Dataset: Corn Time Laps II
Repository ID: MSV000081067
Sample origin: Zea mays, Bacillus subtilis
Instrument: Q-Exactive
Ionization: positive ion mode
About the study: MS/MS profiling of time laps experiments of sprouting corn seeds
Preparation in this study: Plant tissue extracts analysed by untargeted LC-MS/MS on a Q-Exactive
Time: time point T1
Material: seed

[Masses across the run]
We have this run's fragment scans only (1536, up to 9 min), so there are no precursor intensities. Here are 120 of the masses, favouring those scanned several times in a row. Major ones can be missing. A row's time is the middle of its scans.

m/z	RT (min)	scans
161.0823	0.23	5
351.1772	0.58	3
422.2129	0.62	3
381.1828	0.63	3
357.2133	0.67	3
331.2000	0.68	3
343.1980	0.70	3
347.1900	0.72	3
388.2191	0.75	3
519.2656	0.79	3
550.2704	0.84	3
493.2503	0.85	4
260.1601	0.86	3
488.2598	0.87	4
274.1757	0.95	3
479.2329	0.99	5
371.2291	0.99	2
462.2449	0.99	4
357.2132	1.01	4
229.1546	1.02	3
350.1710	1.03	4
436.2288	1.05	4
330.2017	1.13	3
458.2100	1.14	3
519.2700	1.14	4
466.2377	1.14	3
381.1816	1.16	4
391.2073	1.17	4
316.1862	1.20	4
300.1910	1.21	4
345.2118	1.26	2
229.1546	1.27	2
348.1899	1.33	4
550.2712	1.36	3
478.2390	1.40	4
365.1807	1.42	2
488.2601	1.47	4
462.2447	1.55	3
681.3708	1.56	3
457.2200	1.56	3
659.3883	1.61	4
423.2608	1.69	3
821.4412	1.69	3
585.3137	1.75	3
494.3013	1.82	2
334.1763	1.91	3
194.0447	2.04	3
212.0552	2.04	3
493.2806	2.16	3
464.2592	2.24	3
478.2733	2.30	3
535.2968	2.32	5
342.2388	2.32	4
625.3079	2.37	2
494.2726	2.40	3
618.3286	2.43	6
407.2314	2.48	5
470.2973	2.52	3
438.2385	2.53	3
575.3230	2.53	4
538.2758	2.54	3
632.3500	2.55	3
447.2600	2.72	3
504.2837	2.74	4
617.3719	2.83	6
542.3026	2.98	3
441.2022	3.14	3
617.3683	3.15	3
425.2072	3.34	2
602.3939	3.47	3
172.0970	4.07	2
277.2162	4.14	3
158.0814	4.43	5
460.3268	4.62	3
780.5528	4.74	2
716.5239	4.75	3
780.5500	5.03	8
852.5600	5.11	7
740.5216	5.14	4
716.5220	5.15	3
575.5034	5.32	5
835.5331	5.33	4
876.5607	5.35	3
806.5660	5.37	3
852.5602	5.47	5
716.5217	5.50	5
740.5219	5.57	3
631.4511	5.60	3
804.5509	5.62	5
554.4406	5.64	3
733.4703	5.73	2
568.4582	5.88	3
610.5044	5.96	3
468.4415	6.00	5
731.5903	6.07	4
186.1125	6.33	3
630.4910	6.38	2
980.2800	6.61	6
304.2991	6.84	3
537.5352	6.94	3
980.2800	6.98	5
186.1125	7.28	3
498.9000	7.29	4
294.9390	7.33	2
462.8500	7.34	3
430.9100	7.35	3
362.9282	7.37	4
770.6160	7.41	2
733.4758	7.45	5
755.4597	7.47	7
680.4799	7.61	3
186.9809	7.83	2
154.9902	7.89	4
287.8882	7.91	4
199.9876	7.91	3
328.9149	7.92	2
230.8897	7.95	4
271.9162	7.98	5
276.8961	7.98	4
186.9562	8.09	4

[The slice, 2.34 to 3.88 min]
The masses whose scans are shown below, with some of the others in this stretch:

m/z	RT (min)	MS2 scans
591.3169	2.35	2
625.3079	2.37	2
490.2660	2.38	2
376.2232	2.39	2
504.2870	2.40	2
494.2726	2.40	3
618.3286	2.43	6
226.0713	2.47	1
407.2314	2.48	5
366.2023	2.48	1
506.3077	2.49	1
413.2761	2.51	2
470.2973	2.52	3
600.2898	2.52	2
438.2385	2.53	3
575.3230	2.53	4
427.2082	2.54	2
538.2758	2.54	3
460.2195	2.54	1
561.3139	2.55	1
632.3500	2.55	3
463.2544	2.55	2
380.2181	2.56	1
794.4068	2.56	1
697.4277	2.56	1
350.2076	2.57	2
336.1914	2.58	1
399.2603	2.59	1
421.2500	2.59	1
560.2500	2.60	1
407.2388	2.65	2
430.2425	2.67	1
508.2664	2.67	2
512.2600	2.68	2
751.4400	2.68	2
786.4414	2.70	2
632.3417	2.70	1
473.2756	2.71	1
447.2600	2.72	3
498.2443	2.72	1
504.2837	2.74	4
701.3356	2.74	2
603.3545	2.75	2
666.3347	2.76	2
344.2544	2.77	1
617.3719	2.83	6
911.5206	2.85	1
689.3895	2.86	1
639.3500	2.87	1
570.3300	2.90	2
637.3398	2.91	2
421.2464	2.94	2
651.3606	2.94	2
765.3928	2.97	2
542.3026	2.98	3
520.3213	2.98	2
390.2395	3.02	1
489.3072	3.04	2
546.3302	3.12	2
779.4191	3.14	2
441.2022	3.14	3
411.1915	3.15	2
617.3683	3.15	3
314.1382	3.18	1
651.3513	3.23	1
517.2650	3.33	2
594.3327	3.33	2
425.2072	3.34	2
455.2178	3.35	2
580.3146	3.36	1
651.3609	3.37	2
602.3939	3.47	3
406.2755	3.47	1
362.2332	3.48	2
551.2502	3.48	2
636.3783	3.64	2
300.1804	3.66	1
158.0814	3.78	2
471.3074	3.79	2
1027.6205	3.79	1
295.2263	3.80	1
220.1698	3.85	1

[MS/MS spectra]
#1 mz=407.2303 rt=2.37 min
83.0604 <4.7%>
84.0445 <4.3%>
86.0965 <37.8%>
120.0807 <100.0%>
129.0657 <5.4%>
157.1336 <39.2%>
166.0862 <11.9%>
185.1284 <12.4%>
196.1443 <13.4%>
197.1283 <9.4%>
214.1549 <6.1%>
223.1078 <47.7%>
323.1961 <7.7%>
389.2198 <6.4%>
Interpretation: [M+H]+ of C20H30N4O5; a weak lead is Gln-Leu-Phe, CC(C)CC(NC(=O)C(N)CCC(N)=O)C(=O)NC(Cc1ccccc1)C(=O)O or something close to it. Estimated probability 0.52. Class: Polypeptides.
Candidates for C20H30N4O5 [M+H]+, with the chance of each:
  43% Gln-Leu-Phe, CC(C)CC(NC(=O)C(N)CCC(N)=O)C(=O)NC(Cc1ccccc1)C(=O)O
  12% Gln-Ile-Phe, CCC(C)C(NC(=O)C(N)CCC(N)=O)C(=O)NC(Cc1ccccc1)C(=O)O
  45% not listed
Peak assignments:
  83.0604: C4H7N2+
  84.0445: C4H6NO+
  86.0965: C5H12N+
  120.0807: C8H10N+
  129.0657: C5H9N2O2+
  157.1336: C8H17N2O+
  166.0862: C9H12NO2+
  185.1284: C9H17N2O2+
  196.1443: C10H18N3O+
  197.1283: C10H17N2O2+
  214.1549: C10H20N3O2+ (loss of C10H11NO3)
  223.1078: C11H15N2O3+ (loss of C9H16N2O2)
  323.1961: C17H27N2O4+ (loss of C3H4N2O)
  389.2198: C20H29N4O4+ (loss of H2O)

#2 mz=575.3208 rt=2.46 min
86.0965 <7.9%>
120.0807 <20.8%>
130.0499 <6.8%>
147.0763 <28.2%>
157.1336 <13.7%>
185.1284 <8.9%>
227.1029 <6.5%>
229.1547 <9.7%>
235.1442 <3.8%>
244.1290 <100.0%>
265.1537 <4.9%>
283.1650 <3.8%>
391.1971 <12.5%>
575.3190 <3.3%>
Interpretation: Fragments with one fitting formula: 130.0499 C5H8NO3+, 120.0807 C8H10N+, 86.0965 C5H12N+. Possible markers: 120.0807 (phenylalanine immonium). Formula: undetermined. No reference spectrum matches.

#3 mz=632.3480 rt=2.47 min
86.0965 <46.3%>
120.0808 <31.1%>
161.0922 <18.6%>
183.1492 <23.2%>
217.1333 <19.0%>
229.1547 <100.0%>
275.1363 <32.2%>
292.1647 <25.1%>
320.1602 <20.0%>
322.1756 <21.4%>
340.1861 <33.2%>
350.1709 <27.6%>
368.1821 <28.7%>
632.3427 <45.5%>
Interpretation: Likely formula C28H49N5O11 ([M+H]+, ion C28H50N5O11+). A better scan would help confirm this. Estimated probability 0.74.
Peak assignments:
  86.0965: C5H12N+
  120.0808: C8H10N+
  161.0922: C6H13N2O3+
  183.1492: C10H19N2O+
  217.1333: C13H17N2O+
  229.1547: C11H21N2O3+
  292.1647: C15H22N3O3+
  320.1602: C16H22N3O4+
  322.1756: C16H24N3O4+
  340.1861: C16H26N3O5+
  350.1709: C17H24N3O5+
  368.1821: C17H26N3O6+
  632.3427: precursor

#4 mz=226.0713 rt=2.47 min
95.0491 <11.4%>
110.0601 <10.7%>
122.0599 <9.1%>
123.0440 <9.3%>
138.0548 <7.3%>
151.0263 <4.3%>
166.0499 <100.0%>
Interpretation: Tentatively HDMBOA, COc1ccc2c(c1)OC(O)C(=O)N2OC (C10H11NO5, [M+H]+). Estimated probability 0.66.
Candidates for C10H11NO5 [M+H]+, with the chance of each:
  66% HDMBOA, COc1ccc2c(c1)OC(O)C(=O)N2OC
  4% 4-hydroxy-2,7-dimethoxy-1,4-benzoxazin-3-one, COc1ccc2c(c1)OC(OC)C(=O)N2O
  3% COC(=O)C(=O)Nc1cc(OC)ccc1O (in silico)
  27% not listed
Peak assignments:
  95.0491: C6H7O+ (loss of C4H5NO4)
  110.0601: C6H8NO+ (loss of C4H4O4)
  122.0599: C7H8NO+ (loss of C3H4O4)
  123.0440: C7H7O2+ (loss of C3H5NO3)
  138.0548: C7H8NO2+ (loss of C3H4O3)
  166.0499: C8H8NO3+ (loss of C2H4O2)

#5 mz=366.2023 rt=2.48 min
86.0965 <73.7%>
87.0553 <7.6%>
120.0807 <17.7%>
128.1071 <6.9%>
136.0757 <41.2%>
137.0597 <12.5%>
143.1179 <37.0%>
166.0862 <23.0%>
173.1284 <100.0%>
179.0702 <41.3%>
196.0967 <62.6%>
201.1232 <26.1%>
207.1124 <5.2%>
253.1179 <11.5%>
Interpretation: Likely formula C18H27N3O5 ([M+H]+, ion C18H28N3O5+). Estimated probability 0.99.
Peak assignments:
  86.0965: C5H12N+
  87.0553: C3H7N2O+
  120.0807: C8H10N+
  128.1071: C7H14NO+
  136.0757: C8H10NO+
  137.0597: C8H9O2+
  143.1179: C7H15N2O+
  166.0862: C9H12NO2+
  173.1284: C8H17N2O2+ (loss of C10H11NO3)
  179.0702: C10H11O3+ (loss of C8H17N3O2)
  196.0967: C10H14NO3+ (loss of C8H14N2O2)
  201.1232: C9H17N2O3+ (loss of C9H11NO2)
  207.1124: C11H15N2O2+ (loss of C7H13NO3)
  253.1179: C12H17N2O4+ (loss of C6H11NO)

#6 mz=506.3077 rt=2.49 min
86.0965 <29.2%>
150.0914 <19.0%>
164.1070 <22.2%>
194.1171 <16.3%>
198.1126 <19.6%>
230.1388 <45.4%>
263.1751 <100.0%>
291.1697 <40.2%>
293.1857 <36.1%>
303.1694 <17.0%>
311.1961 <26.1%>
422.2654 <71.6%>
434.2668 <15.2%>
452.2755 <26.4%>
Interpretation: Neutral losses: 3 H2O to 452.2755. Fragments with one fitting formula: 86.0965 C5H12N+. Possible markers: 86.0965 (leucine or isoleucine immonium). Formula: undetermined. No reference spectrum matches.

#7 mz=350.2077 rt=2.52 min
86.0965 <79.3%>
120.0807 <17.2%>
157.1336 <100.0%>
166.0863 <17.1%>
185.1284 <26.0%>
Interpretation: [M+H]+ of C18H27N3O4; probably Ile-Ala-Phe, CCC(C)C(N)C(=O)NC(C)C(=O)NC(Cc1ccccc1)C(=O)O or a near isomer. Estimated probability 0.73. Class: Polypeptides.
Peak assignments:
  86.0965: C5H12N+
  120.0807: C8H10N+
  157.1336: C8H17N2O+ (loss of C10H11NO3)
  166.0863: C9H12NO2+ (loss of C9H16N2O2)
  185.1284: C9H17N2O2+ (loss of C9H11NO2)

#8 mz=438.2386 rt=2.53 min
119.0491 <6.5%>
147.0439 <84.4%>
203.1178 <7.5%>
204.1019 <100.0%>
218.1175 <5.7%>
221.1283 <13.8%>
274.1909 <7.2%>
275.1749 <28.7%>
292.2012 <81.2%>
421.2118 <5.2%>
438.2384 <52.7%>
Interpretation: [M+H]+ of C25H31N3O4. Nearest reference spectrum Dicoumaroyl Spermidine, O=C(C=Cc1ccc(O)cc1)NCCCCNCCCNC(=O)C=Cc1ccc(O)cc1; the fit is partial, so an isomer is as likely. Class: Benzenoids / Benzene and substituted derivatives.
Peak assignments:
  119.0491: C8H7O+
  147.0439: C9H7O2+
  203.1178: C12H15N2O+
  204.1019: C12H14NO2+
  221.1283: C12H17N2O2+
  274.1909: C16H24N3O+ (loss of C9H8O3)
  275.1749: C16H23N2O2+ (loss of C9H9NO2)
  292.2012: C16H26N3O2+ (loss of C9H6O2)
  421.2118: C25H29N2O4+ (loss of NH3)
  438.2384: precursor

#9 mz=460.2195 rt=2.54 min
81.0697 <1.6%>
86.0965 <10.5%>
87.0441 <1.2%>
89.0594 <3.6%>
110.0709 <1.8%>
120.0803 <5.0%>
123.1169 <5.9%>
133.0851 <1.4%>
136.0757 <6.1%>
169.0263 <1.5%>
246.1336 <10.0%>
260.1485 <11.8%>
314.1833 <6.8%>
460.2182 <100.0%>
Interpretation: Elutes with scan 8, and the two masses fit one molecule, C25H31N3O4, as [M+H]+ there and [M+Na]+ here. [M+Na]+ of C25H31N3O4; a weak lead is Dicoumaroyl Spermidine, O=C(C=Cc1ccc(O)cc1)NCCCCNCCCNC(=O)C=Cc1ccc(O)cc1 or something close to it. This ion alone may not settle the call. Estimated probability 0.60.
Peak assignments:
  81.0697: C6H9+
  86.0965: C5H12N+
  87.0441: C4H7O2+
  110.0709: C5H8N3+
  120.0803: C8H10N+
  123.1169: C9H15+
  136.0757: C8H10NO+
  169.0263: C9H6NaO2+
  246.1336: C12H19N2NaO2+•
  260.1485: C13H21N2NaO2+•
  314.1833: C16H25N3NaO2+ (loss of C9H6O2)
  460.2182: precursor

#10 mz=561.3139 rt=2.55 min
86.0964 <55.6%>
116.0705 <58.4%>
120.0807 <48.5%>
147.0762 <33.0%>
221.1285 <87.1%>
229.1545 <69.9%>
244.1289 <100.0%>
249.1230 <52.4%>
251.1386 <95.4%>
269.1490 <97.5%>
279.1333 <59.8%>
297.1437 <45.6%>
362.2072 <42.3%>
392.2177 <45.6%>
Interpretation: Fragments with one fitting formula: 120.0807 C8H10N+, 116.0705 C5H10NO2+, 86.0964 C5H12N+. Possible markers: 120.0807 (phenylalanine immonium), 86.0964 (leucine or isoleucine immonium). Formula: undetermined. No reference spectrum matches.

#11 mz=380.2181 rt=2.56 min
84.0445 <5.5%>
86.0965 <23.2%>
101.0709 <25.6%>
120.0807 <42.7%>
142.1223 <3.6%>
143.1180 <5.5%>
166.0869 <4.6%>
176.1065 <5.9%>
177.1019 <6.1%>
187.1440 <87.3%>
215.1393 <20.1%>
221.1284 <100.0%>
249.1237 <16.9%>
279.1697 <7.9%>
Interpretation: Likely formula C19H29N3O5 ([M+H]+, ion C19H30N3O5+). Estimated probability 1.00. Class: Polypeptides.
Candidates for C19H29N3O5 [M+H]+, with the chance of each:
  16% Thr-Phe-Ile, CCC(C)C(NC(=O)C(Cc1ccccc1)NC(=O)C(N)C(C)O)C(=O)O
  5% Thr-Phe-Leu, CC(C)CC(NC(=O)C(Cc1ccccc1)NC(=O)C(N)C(C)O)C(=O)O
  79% not listed
Peak assignments:
  84.0445: C4H6NO+
  86.0965: C5H12N+
  101.0709: C4H9N2O+
  120.0807: C8H10N+
  143.1180: C7H15N2O+
  166.0869: C9H12NO2+
  176.1065: C11H14NO+
  177.1019: C10H13N2O+
  187.1440: C9H19N2O2+ (loss of C10H11NO3)
  215.1393: C10H19N2O3+ (loss of C9H11NO2)
  221.1284: C12H17N2O2+ (loss of C7H13NO3)
  249.1237: C13H17N2O3+ (loss of C6H13NO2)
  279.1697: C15H23N2O3+ (loss of C4H7NO2)

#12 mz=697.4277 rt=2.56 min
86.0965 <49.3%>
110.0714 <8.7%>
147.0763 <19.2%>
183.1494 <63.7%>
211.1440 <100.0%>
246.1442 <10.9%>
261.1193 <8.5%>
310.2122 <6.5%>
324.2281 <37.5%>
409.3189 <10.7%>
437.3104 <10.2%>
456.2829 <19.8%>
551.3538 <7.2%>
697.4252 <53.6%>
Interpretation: Likely formula C32H56N8O9 ([M+H]+, ion C32H57N8O9+). Estimated probability 0.90.
Peak assignments:
  86.0965: C5H12N+
  110.0714: C5H8N3+
  147.0763: C5H11N2O3+
  183.1494: C10H19N2O+
  211.1440: C11H19N2O2+
  246.1442: C10H20N3O4+
  310.2122: C16H28N3O3+
  324.2281: C17H30N3O3+
  697.4252: precursor

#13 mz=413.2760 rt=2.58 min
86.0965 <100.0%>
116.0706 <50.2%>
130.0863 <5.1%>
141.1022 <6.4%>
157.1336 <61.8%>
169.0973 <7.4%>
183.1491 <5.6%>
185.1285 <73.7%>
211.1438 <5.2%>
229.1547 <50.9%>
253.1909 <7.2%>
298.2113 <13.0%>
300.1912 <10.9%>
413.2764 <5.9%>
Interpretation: [M+H]+ of C20H36N4O5; a weak lead is CCC(C)C(N)C(=O)NC(CC(C)C)C(=O)NC(C)C(=O)N1CCCC1C(=O)O or something close to it. Estimated probability 0.52. Class: Polypeptides.
Peak assignments:
  86.0965: C5H12N+
  116.0706: C5H10NO2+
  130.0863: C6H12NO2+
  141.1022: C7H13N2O+
  157.1336: C8H17N2O+
  169.0973: C8H13N2O2+
  183.1491: C10H19N2O+
  185.1285: C9H17N2O2+
  211.1438: C11H19N2O2+
  229.1547: C11H21N2O3+ (loss of C9H16N2O2)
  253.1909: C14H25N2O2+ (loss of C6H12N2O3)
  298.2113: C15H28N3O3+ (loss of C5H9NO2)
  300.1912: C14H26N3O4+ (loss of C6H11NO)
  413.2764: precursor

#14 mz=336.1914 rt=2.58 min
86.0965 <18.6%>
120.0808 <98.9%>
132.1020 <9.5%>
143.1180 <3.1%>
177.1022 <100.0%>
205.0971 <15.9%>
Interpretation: Likely formula C17H25N3O4 ([M+H]+, ion C17H26N3O4+). Estimated probability 1.00.
Candidates for C17H25N3O4 [M+H]+, with the chance of each:
  20% Gly-Phe-Leu, CC(C)CC(NC(=O)C(Cc1ccccc1)NC(=O)CN)C(=O)O
  6% Gly-Phe-Ile, CCC(C)C(NC(=O)C(Cc1ccccc1)NC(=O)CN)C(=O)O
  3% Phe-Gly-Leu, CC(C)CC(NC(=O)CNC(=O)C(N)Cc1ccccc1)C(=O)O
  71% not listed
Peak assignments:
  86.0965: C5H12N+
  120.0808: C8H10N+
  132.1020: C6H14NO2+
  177.1022: C10H13N2O+ (loss of C7H13NO3)
  205.0971: C11H13N2O2+ (loss of C6H13NO2)

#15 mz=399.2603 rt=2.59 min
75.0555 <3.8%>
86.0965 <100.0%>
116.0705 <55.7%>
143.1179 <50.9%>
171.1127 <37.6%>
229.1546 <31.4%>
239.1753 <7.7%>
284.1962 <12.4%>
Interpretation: [M+H]+ of C19H34N4O5; a weak lead is Ile-Gly-Leu-Pro, CCC(C)C(N)C(=O)NCC(=O)NC(CC(C)C)C(=O)N1CCCC1C(=O)O or something close to it. Estimated probability 0.52.
Peak assignments:
  86.0965: C5H12N+
  116.0705: C5H10NO2+
  143.1179: C7H15N2O+
  171.1127: C8H15N2O2+
  229.1546: C11H21N2O3+ (loss of C8H14N2O2)
  239.1753: C13H23N2O2+ (loss of C6H12N2O3)
  284.1962: C14H26N3O3+ (loss of C5H9NO2)

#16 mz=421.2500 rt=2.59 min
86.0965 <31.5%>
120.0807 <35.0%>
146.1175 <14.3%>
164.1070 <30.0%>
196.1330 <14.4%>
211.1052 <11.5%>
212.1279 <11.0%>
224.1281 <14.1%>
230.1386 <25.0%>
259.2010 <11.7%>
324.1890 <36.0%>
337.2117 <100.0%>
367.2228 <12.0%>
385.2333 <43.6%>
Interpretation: Fragments with one fitting formula: 120.0807 C8H10N+, 86.0965 C5H12N+. Possible markers: 120.0807 (phenylalanine immonium), 86.0965 (leucine or isoleucine immonium). Formula: undetermined. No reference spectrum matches.

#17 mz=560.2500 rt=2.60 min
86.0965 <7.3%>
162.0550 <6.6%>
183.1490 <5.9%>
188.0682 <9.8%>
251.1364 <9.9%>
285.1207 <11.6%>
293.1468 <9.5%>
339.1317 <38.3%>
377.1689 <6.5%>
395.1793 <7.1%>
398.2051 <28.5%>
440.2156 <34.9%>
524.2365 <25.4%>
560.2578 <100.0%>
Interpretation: Fragments with one fitting formula: 86.0965 C5H12N+. Possible markers: 86.0965 (leucine or isoleucine immonium). Formula: undetermined. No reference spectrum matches.

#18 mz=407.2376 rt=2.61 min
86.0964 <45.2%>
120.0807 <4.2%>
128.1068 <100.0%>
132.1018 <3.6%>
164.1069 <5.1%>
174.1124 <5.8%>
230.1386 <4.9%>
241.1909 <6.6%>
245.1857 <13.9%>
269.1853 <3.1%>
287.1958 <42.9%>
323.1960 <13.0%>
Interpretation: Neutral losses: C6H10O5 to 245.1857. Fragments with one fitting formula: 86.0964 C5H12N+. Possible markers: 86.0964 (leucine or isoleucine immonium). Ranked ion formulas (unconfirmed): C18H35N2O8+ 0.18. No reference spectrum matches.

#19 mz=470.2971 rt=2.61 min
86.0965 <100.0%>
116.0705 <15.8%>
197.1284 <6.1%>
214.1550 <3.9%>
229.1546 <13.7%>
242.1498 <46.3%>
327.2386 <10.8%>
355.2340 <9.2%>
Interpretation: Likely formula C22H39N5O6 ([M+H]+, ion C22H40N5O6+). Estimated probability 0.78.
Peak assignments:
  86.0965: C5H12N+
  116.0705: C5H10NO2+
  197.1284: C10H17N2O2+
  229.1546: C11H21N2O3+
  242.1498: C11H20N3O3+
  327.2386: C16H31N4O3+ (loss of C6H9NO3)
  355.2340: C17H31N4O4+ (loss of C5H9NO2)

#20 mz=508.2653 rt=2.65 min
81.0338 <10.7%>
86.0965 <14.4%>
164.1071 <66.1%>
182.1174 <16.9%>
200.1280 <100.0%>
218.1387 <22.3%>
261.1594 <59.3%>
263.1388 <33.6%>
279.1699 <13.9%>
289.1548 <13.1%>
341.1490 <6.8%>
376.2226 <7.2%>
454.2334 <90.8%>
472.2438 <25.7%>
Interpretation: Neutral losses: 2 H2O to 472.2438, 3 H2O to 454.2334. Fragments with one fitting formula: 86.0965 C5H12N+. Ranked ion formulas (unconfirmed): C25H38N3O8+ 0.25. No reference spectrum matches.

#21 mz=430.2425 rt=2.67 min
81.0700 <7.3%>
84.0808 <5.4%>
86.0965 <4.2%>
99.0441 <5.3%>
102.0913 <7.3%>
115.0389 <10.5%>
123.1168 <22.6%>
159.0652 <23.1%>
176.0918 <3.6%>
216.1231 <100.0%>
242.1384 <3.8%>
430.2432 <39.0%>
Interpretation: [M+H]+ of C21H35NO8, probably COC(=O)CCC(=O)OCCN1C(C)(C)CC(OC(=O)CCC(=O)OC)CC1(C)C. Estimated probability 0.77. Class: Carboxylic acids and derivatives.
Candidates for C21H35NO8 [M+H]+, with the chance of each:
  77% COC(=O)CCC(=O)OCCN1C(C)(C)CC(OC(=O)CCC(=O)OC)CC1(C)C
  23% not listed
Peak assignments:
  81.0700: C6H9+
  84.0808: C5H10N+ tetrahydropyridinium (piperidine type)
  86.0965: C5H12N+
  99.0441: C5H7O2+
  102.0913: C5H12NO+
  115.0389: C5H7O3+ from *C(=O)CCC(=O)OC
  123.1168: C9H15+
  159.0652: C7H11O4+ from *CCOC(=O)CCC(=O)OC
  216.1231: C10H18NO4+
  430.2432: precursor

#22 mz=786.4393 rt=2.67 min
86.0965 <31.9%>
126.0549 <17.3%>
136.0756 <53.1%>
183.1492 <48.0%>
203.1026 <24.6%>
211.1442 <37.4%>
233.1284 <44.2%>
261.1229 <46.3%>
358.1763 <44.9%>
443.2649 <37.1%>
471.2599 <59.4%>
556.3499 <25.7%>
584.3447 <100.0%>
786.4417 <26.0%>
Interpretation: Ion formula probably C39H60N7O10+. Estimated probability 0.58.
Peak assignments:
  86.0965: C5H12N+
  126.0549: C6H8NO2+
  136.0756: C8H10NO+
  183.1492: C10H19N2O+
  211.1442: C11H19N2O2+
  233.1284: C13H17N2O2+
  261.1229: C14H17N2O3+
  786.4417: precursor

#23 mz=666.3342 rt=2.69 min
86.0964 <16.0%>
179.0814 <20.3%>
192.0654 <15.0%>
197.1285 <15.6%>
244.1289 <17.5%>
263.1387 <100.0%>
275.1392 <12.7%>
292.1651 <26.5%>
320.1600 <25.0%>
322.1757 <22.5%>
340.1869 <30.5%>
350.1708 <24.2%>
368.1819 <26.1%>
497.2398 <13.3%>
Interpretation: Ion formula probably C31H48N5O11+. A better scan would help confirm this. Estimated probability 0.68.
Peak assignments:
  86.0964: C5H12N+
  179.0814: C9H11N2O2+
  192.0654: C10H10NO3+
  197.1285: C10H17N2O2+
  244.1289: C10H18N3O4+
  263.1387: C14H19N2O3+
  275.1392: C15H19N2O3+
  292.1651: C15H22N3O3+
  320.1600: C16H22N3O4+
  322.1757: C16H24N3O4+
  340.1869: C16H26N3O5+
  350.1708: C17H24N3O5+
  368.1819: C17H26N3O6+
  497.2398: C25H37O10+ (loss of C6H11N5O)

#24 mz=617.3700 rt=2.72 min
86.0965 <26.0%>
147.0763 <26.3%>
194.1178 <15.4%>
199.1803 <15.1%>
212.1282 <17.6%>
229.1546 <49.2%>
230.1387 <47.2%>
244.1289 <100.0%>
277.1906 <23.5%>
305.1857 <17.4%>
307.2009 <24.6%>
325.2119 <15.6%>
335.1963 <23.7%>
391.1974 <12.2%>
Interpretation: Ion formula probably C31H49N6O7+. A better scan would help confirm this. Estimated probability 0.73.
Peak assignments:
  86.0965: C5H12N+
  147.0763: C5H11N2O3+
  194.1178: C11H16NO2+
  199.1803: C11H23N2O+
  212.1282: C11H18NO3+
  229.1546: C11H21N2O3+
  244.1289: C10H18N3O4+
  277.1906: C16H25N2O2+
  305.1857: C17H25N2O3+
  307.2009: C17H27N2O3+
  391.1974: C19H27N4O5+

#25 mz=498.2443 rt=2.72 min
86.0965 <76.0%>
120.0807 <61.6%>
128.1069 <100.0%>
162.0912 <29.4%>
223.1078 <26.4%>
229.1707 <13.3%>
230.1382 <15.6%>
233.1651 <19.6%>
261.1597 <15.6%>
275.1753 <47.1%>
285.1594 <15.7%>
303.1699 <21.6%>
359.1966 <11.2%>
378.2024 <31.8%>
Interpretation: Ion formula probably C23H36N3O9+. Estimated probability 0.56.
Peak assignments:
  86.0965: C5H12N+
  120.0807: C8H10N+
  128.1069: C7H14NO+
  162.0912: C10H12NO+
  223.1078: C11H15N2O3+
  229.1707: C15H21N2+
  230.1382: C11H20NO4+
  233.1651: C14H21N2O+
  261.1597: C15H21N2O2+
  275.1753: C16H23N2O2+
  285.1594: C17H21N2O2+
  303.1699: C17H23N2O3+ (loss of C6H13NO6)
  359.1966: C20H27N2O4+ (loss of C3H9NO5)
  378.2024: C19H28N3O5+ (loss of C4H8O4)

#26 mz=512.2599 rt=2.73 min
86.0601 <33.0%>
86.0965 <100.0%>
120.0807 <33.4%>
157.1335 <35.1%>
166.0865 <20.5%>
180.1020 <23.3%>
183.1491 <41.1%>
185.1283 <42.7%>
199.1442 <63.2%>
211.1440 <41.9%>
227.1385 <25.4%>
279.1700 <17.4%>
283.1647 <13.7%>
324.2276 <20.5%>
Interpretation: Likely formula C24H37N3O9 ([M+H]+, ion C24H38N3O9+). A better scan would help confirm this. Estimated probability 0.87.
Peak assignments:
  86.0601: C4H8NO+
  86.0965: C5H12N+
  120.0807: C8H10N+
  157.1335: C8H17N2O+
  166.0865: C9H12NO2+
  180.1020: C10H14NO2+
  183.1491: C10H19N2O+
  185.1283: C9H17N2O2+
  199.1442: C10H19N2O2+
  211.1440: C11H19N2O2+
  227.1385: C11H19N2O3+
  279.1700: C15H23N2O3+
  283.1647: C14H23N2O4+
  324.2276: C17H30N3O3+ (loss of C7H8O6)

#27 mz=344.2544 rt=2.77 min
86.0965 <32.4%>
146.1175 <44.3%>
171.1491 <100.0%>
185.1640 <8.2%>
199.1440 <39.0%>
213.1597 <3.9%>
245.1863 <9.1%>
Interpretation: Likely formula C17H33N3O4 ([M+H]+, ion C17H34N3O4+). Estimated probability 0.99. Class: Polypeptides.
Peak assignments:
  86.0965: C5H12N+
  146.1175: C7H16NO2+ (loss of C10H18N2O2)
  171.1491: C9H19N2O+ (loss of C8H15NO3)
  185.1640: C10H21N2O+ (loss of C7H13NO3)
  199.1440: C10H19N2O2+ (loss of C7H15NO2)
  245.1863: C12H25N2O3+ (loss of C5H9NO)

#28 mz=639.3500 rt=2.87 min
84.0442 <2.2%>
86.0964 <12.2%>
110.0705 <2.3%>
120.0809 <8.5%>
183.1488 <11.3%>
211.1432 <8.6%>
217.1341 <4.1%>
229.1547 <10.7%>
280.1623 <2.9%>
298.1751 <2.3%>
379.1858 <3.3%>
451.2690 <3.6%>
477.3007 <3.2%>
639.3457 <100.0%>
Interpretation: Neutral losses: C6H10O5 to 477.3007. Fragments with one fitting formula: 120.0809 C8H10N+, 86.0964 C5H12N+, 84.0442 C4H6NO+. Possible markers: 120.0809 (phenylalanine immonium), 86.0964 (leucine or isoleucine immonium), 84.0442 (glutamate or glutamine fragment). Formula: undetermined. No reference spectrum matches.

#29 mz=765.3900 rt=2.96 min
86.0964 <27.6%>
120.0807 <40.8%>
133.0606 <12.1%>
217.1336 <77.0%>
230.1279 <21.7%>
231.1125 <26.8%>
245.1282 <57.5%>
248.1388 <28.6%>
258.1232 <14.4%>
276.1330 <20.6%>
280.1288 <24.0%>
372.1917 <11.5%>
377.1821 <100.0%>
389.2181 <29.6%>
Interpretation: Likely formula C38H52N8O9 ([M+H]+, ion C38H53N8O9+). Estimated probability 0.86. Class: Polypeptides.
Peak assignments:
  86.0964: C5H12N+
  120.0807: C8H10N+
  133.0606: C4H9N2O3+
  217.1336: C13H17N2O+
  230.1279: C13H16N3O+
  231.1125: C13H15N2O2+
  245.1282: C14H17N2O2+
  248.1388: C13H18N3O2+
  258.1232: C14H16N3O2+

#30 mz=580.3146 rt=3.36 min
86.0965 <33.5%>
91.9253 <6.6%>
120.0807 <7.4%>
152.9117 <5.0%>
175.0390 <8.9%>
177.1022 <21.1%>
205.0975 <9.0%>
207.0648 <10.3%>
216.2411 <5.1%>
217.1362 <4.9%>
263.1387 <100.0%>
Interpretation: Ion formula C31H42N5O6+; adduct and structure open. Estimated probability 0.99.
Peak assignments:
  86.0965: C5H12N+
  120.0807: C8H10N+
  175.0390: C10H7O3+
  177.1022: C10H13N2O+
  205.0975: C11H13N2O2+
  207.0648: C11H11O4+
  263.1387: C14H19N2O3+

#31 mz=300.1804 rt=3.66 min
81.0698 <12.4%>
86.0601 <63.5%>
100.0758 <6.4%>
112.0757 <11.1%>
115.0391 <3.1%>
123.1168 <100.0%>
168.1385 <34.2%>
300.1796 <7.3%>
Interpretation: Ion formula C15H26NO5+; adduct and structure open. Estimated probability 1.00.
Peak assignments:
  81.0698: C6H9+
  86.0601: C4H8NO+
  100.0758: C5H10NO+
  112.0757: C6H10NO+ (loss of C9H16O4)
  123.1168: C9H15+ (loss of C6H11NO5)
  168.1385: C10H18NO+ (loss of C5H8O4)
  300.1796: precursor

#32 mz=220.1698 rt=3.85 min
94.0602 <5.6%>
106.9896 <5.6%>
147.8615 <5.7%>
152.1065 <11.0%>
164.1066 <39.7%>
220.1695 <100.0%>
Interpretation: Likely formula C14H21NO ([M+H]+, ion C14H22NO+). Estimated probability 0.90.
Candidates for C14H21NO [M+H]+, with the chance of each:
  40% 6-Ethoxy-2,3,4-trimethyl-1,2,3,4-tetrahydroquinoline, CCOc1ccc2c(c1)C(C)CC(C)(C)N2
  60% not listed
Peak assignments:
  152.1065: C9H14NO+ (loss of C5H8)
  164.1066: C10H14NO+ (loss of C4H8)
  220.1695: precursor

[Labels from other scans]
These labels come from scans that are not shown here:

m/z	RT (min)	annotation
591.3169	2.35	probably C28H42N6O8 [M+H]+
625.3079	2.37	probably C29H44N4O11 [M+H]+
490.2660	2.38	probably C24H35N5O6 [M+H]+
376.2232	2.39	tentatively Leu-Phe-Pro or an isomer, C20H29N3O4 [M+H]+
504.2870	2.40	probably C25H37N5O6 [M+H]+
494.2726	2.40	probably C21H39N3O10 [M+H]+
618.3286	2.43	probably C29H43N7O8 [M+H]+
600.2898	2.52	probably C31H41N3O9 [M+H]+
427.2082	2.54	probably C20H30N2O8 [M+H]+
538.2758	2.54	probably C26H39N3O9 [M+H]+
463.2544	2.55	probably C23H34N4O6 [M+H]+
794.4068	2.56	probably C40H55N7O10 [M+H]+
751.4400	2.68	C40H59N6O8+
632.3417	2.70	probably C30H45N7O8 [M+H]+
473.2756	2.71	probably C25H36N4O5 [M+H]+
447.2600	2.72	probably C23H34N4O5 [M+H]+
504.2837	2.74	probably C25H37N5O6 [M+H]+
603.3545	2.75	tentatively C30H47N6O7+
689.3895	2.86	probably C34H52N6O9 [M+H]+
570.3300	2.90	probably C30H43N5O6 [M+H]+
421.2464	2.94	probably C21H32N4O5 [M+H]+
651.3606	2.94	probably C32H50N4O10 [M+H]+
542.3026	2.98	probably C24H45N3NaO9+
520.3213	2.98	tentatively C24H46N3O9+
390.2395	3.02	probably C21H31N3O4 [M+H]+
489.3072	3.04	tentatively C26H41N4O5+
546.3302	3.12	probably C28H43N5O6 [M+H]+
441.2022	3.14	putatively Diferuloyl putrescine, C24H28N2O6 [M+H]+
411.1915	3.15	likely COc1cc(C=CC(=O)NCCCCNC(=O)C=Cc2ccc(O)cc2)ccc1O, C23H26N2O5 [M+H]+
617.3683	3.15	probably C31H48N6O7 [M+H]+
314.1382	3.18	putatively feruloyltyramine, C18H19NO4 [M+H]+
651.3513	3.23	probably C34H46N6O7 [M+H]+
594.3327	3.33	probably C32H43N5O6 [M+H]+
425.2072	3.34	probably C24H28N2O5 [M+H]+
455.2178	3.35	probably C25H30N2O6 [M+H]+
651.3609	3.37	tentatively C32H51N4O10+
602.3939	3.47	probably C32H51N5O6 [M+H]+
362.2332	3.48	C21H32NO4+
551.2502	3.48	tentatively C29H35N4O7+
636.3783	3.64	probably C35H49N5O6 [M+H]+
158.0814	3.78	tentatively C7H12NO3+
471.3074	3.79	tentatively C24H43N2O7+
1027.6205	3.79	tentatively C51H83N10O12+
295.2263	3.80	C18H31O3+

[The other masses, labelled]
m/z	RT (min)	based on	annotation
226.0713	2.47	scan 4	tentatively HDMBOA, C10H11NO5 [M+H]+
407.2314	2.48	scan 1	tentatively Gln-Leu-Phe or an isomer, C20H30N4O5 [M+H]+
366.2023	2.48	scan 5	probably C18H27N3O5 [M+H]+
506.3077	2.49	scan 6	not assigned
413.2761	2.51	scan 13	tentatively CCC(C)C(N)C(=O)NC(CC(C)C)C(=O)NC(C)C(=O)N1CCCC1C(=O)O or an isomer, C20H36N4O5 [M+H]+
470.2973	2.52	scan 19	probably C22H39N5O6 [M+H]+
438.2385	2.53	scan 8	tentatively Dicoumaroyl Spermidine or an isomer, C25H31N3O4 [M+H]+
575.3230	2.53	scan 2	not assigned
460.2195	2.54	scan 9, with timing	probably [M+Na]+ of the molecule that gives 438.2385 (tentatively Dicoumaroyl Spermidine or an isomer)
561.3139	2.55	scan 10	not assigned
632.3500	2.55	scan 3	probably C28H49N5O11 [M+H]+
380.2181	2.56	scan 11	probably C19H29N3O5 [M+H]+
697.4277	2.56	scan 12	probably C32H56N8O9 [M+H]+
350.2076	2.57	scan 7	likely Ile-Ala-Phe or an isomer, C18H27N3O4 [M+H]+
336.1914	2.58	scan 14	probably C17H25N3O4 [M+H]+
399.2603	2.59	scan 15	tentatively Ile-Gly-Leu-Pro or an isomer, C19H34N4O5 [M+H]+
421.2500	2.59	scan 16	not assigned
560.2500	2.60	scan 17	not assigned
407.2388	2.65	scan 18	not assigned
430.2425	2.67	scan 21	likely COC(=O)CCC(=O)OCCN1C(C)(C)CC(OC(=O)CCC(=O)OC)CC1(C)C, C21H35NO8 [M+H]+, usually a lab contaminant
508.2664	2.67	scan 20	not assigned
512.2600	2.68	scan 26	probably C24H37N3O9 [M+H]+
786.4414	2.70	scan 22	tentatively C39H60N7O10+
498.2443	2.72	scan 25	tentatively C23H36N3O9+
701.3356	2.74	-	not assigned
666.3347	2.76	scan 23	tentatively C31H48N5O11+
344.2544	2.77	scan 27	probably C17H33N3O4 [M+H]+
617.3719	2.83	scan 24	tentatively C31H49N6O7+
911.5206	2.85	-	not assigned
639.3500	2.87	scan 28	not assigned
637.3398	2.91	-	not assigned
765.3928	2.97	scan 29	probably C38H52N8O9 [M+H]+
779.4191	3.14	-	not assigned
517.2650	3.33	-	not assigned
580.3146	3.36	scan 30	C31H42N5O6+
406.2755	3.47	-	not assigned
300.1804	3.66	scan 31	C15H26NO5+
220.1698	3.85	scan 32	probably C14H21NO [M+H]+

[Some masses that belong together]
- At 2.53 min, 2 masses probably come from one molecule, tentatively Dicoumaroyl Spermidine or an isomer (C25H31N3O4): 438.2385 [M+H]+ and 460.2195 [M+Na]+.